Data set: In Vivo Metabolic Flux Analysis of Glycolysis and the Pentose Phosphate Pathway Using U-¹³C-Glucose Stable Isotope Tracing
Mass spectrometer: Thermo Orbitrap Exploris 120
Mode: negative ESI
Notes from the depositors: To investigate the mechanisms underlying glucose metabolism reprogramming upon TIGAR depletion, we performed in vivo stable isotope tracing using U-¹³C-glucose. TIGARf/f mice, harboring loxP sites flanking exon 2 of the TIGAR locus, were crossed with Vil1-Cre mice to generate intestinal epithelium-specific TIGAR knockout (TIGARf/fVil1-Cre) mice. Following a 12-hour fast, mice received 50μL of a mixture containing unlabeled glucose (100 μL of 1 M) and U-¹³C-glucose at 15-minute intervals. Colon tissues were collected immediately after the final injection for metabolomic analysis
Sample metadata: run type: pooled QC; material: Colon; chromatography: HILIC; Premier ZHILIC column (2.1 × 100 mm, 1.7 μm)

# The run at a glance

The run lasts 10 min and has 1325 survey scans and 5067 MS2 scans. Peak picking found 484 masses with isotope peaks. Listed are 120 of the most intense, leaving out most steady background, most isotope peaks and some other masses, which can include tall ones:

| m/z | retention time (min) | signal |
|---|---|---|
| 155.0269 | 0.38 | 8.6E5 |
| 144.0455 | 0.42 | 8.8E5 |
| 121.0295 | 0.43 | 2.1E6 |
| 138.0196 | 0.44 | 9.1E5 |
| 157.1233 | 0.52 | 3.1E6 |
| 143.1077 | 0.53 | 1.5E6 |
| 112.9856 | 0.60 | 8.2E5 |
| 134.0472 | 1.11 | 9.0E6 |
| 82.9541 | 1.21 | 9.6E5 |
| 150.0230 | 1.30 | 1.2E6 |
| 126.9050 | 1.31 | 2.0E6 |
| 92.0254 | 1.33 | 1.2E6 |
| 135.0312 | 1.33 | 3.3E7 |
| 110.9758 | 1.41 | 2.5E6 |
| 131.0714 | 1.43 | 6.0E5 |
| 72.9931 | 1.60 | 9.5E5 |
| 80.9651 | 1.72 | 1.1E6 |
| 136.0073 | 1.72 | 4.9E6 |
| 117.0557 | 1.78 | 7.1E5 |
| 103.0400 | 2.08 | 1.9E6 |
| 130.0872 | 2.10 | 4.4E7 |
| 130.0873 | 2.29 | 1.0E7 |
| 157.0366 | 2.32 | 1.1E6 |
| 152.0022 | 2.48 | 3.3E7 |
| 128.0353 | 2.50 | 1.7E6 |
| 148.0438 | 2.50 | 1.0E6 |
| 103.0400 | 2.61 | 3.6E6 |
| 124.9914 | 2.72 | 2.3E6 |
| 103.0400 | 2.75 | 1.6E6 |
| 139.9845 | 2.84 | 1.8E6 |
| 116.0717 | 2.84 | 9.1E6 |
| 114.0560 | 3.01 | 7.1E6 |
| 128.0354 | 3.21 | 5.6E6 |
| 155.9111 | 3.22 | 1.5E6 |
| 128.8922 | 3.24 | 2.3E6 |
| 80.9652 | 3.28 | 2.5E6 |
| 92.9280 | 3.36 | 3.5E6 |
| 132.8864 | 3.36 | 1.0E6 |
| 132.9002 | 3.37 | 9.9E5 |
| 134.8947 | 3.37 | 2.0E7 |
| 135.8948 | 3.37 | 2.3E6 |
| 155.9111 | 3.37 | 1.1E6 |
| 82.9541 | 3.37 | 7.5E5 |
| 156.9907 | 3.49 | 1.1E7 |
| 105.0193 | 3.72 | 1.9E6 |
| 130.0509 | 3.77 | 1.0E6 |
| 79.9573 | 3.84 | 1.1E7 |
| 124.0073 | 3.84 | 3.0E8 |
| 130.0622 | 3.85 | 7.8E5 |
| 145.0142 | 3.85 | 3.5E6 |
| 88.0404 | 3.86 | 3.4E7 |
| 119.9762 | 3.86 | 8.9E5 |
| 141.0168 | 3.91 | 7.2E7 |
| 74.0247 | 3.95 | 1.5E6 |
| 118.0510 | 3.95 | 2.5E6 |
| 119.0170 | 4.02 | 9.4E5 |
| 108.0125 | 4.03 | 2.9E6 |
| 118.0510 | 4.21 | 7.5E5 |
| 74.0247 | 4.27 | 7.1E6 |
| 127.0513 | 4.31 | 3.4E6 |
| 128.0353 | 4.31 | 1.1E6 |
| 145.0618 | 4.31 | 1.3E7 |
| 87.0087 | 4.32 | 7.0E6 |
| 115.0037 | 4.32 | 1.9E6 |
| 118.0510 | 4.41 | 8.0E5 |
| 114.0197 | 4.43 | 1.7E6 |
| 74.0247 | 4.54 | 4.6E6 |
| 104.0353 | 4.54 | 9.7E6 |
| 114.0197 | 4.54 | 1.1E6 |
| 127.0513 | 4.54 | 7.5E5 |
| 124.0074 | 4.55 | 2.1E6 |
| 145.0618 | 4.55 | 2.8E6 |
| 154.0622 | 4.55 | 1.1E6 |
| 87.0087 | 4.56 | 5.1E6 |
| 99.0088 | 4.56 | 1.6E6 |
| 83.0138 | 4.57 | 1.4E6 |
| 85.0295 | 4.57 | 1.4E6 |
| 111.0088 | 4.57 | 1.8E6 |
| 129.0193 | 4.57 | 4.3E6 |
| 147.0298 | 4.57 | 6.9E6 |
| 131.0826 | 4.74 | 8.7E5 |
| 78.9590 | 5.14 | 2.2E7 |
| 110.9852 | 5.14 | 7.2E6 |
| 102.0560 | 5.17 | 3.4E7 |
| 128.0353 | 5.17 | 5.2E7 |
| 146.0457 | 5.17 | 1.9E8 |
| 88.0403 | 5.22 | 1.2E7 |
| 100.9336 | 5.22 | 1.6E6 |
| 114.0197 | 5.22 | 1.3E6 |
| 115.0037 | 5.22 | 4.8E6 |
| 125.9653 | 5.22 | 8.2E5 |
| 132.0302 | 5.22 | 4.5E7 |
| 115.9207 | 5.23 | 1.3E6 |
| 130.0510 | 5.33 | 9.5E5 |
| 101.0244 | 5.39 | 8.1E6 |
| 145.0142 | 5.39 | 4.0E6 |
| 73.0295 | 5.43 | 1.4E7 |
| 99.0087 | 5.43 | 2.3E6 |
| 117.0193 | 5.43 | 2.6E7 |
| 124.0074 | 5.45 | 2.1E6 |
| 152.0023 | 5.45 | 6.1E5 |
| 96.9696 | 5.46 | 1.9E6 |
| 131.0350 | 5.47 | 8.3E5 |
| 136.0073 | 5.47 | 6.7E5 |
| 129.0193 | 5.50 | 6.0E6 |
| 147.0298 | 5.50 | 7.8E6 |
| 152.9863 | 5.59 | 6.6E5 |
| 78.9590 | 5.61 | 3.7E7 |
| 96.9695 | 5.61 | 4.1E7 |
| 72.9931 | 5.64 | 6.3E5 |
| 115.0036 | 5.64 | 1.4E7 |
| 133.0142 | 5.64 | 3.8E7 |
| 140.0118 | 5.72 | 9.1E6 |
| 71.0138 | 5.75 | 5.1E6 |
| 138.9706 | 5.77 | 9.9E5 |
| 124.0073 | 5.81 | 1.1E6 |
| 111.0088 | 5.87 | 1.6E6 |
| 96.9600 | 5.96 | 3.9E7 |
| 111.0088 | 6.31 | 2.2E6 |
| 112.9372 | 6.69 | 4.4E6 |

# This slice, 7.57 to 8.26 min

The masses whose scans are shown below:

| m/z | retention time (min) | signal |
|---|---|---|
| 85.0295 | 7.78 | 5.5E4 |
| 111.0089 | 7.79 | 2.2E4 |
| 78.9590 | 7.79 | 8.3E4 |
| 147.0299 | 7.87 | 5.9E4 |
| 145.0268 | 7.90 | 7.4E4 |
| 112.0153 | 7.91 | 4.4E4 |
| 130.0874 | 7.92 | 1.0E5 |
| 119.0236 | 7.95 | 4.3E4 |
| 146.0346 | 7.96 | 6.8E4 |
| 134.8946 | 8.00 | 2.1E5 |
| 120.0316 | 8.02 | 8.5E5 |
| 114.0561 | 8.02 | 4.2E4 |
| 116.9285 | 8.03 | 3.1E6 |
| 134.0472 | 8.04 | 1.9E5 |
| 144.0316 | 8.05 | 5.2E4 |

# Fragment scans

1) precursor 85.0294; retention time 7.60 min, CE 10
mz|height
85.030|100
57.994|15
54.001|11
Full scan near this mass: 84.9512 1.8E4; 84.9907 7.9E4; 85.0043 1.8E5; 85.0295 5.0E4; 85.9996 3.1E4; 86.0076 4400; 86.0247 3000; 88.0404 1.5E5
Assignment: Ion formula C4H5O2-; adduct and structure open. May be an in-source fragment. The spectrum may be mixed.

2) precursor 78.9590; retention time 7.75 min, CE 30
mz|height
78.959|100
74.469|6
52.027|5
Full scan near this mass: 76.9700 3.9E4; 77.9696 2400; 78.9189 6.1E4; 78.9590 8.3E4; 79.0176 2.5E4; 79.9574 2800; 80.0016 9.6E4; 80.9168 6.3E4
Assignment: Best ion formula, uncertain: O3P-. May be an in-source fragment. The spectrum may be mixed.

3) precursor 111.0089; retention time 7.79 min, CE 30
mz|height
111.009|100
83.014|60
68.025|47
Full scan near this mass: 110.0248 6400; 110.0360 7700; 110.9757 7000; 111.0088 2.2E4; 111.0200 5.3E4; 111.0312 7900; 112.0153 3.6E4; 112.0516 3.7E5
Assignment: C5H3O3-; most likely C5H4O3 as [M-H]-. No structure assigned. A better scan would help confirm this. (p = 0.88) The spectrum may be mixed.
Assigned peaks:
- 83.014 C4H3O2- (loss of CO)
- 111.009 C5H3O3- (precursor)
Possible structures for C5H4O3 [M-H]- (probability):
- 0.25 3-Furoic acid, O=C(O)c1ccoc1
- 0.06 3-hydroxy-2H-pyran-2-one, O=c1occcc1O
- 0.06 Itaconic anhydride, C=C1CC(=O)OC1=O
- 0.63 not listed

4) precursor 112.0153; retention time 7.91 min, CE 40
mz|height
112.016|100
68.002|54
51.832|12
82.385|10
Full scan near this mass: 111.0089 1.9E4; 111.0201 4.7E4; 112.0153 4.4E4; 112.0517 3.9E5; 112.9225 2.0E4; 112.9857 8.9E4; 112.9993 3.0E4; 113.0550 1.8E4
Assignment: Ion formula C3H2N3O2-; adduct and structure open. A better scan would help confirm this. (p = 0.98) The spectrum may be mixed.
Assigned peaks:
- 68.002 C2N2O-•
- 112.016 C3H2N3O2- (precursor)
Possible structures for C3H3N3O2 [M-H]- (probability):
- 0.23 Nitroimidazole, O=[N+]([O-])c1ncc[nH]1
- 0.77 not listed

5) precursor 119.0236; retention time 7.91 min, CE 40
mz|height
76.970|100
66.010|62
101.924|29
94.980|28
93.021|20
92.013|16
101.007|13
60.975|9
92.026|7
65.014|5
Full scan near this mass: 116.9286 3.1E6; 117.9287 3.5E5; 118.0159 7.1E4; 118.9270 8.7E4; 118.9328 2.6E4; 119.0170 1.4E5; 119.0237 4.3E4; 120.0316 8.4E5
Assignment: Formula: undetermined. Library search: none. The spectrum may be mixed.

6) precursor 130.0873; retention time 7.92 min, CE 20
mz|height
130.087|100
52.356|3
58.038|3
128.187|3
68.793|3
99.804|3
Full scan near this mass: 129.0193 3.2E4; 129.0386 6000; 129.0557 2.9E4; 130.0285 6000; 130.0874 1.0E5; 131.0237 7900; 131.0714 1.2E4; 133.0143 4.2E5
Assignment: Best ion formula, uncertain: C6H12NO2-. A better scan would help confirm this.

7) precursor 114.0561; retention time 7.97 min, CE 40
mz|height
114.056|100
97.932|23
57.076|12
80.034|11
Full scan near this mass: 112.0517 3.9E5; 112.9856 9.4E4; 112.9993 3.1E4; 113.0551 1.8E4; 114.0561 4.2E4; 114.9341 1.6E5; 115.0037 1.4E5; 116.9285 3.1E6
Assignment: Ion formula C5H8NO2-; adduct and structure open.

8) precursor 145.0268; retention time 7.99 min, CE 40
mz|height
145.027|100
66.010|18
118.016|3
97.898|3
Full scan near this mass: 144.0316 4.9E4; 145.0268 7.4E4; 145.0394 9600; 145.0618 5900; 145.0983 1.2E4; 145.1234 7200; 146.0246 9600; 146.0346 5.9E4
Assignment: C5HN6-; most likely C5H2N6 as [M-H]-. No structure assigned.

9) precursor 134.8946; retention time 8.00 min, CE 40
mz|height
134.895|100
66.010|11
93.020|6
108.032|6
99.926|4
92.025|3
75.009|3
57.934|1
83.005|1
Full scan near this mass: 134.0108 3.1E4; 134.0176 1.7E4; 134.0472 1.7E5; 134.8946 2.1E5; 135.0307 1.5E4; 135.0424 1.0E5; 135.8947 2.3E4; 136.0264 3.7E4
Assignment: Formula: undetermined. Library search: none.

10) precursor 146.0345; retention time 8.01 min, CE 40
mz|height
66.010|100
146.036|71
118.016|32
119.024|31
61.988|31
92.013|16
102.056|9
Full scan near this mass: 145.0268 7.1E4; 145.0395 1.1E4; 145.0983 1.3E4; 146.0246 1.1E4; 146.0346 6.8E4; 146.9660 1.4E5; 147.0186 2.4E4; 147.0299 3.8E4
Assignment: Best ion formula, uncertain: C7H4N3O-. (p = 0.68)

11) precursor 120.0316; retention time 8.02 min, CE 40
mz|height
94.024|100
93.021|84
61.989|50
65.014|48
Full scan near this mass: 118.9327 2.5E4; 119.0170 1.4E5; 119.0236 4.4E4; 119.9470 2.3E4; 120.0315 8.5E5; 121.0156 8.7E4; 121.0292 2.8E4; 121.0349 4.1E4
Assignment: Best ion formula, uncertain: C4H2N5-. Some main peaks are unassigned, so the spectrum may be mixed.

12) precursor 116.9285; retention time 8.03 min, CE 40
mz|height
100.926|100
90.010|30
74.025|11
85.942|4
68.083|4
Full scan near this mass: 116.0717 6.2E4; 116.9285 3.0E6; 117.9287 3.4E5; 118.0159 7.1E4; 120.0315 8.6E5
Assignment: Reads as inorganic or metal-containing ion. A better scan would help confirm this. (p = 0.78)

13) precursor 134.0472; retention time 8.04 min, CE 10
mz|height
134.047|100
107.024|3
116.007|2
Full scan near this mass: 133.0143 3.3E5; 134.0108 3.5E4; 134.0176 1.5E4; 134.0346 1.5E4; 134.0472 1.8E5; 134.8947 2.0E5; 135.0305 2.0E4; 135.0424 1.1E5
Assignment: Best ion formula, uncertain: C5H4N5-. (p = 0.78)

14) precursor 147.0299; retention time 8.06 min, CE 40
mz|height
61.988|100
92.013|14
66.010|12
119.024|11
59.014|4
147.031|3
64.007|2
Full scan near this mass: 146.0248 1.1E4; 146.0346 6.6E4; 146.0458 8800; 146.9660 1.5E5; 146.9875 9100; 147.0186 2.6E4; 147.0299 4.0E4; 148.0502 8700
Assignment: Best ion formula, uncertain: C5H7O5-. Another ion of the same compound would help confirm this. Some main peaks are unassigned, so the spectrum may be mixed. The spectrum may be mixed.

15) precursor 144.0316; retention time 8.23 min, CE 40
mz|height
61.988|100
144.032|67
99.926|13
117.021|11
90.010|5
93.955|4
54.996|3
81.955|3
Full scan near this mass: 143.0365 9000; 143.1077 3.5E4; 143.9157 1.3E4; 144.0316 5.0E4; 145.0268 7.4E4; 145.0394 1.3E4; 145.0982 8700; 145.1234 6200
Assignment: Best ion formula, uncertain: C6H2N5-. Some main peaks are unassigned, so the spectrum may be mixed.

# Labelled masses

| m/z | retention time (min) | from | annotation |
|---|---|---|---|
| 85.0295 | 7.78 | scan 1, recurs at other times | probably C4H5O2- (the spectrum may be mixed) (perhaps background, or a peak's tail) |
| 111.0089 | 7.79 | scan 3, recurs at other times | probably C5H4O3 [M-H]- (the spectrum may be mixed) (perhaps background, or a peak's tail) |
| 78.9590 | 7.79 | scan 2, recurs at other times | tentatively O3P- (the spectrum may be mixed) (perhaps background, or a peak's tail) |
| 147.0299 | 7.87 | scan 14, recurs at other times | tentatively C5H7O5- (the spectrum may be mixed) (perhaps background, or a peak's tail) |
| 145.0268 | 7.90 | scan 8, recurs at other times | probably C5H2N6 [M-H]- (perhaps background, or a peak's tail) |
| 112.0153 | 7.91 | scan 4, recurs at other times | probably C3H2N3O2- (the spectrum may be mixed) (perhaps background, or a peak's tail) |
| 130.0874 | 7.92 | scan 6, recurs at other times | tentatively C6H12NO2- (perhaps background, or a peak's tail) |
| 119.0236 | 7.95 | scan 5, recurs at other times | unknown (perhaps background, or a peak's tail) |
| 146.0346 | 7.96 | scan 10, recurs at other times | tentatively C7H4N3O- (perhaps background, or a peak's tail) |
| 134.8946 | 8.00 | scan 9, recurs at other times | unknown (perhaps background, or a peak's tail) |
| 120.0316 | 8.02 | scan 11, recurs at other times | tentatively C4H2N5- (the spectrum may be mixed) (perhaps background, or a peak's tail) |
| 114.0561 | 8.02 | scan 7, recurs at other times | probably C5H8NO2- (perhaps background, or a peak's tail) |
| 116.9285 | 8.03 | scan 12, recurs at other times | probably an inorganic or metal-containing ion (perhaps background, or a peak's tail) |
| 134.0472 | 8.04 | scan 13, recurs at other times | tentatively C5H4N5- (perhaps background, or a peak's tail) |
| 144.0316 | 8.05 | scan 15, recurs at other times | tentatively C6H2N5- (the spectrum may be mixed) (perhaps background, or a peak's tail) |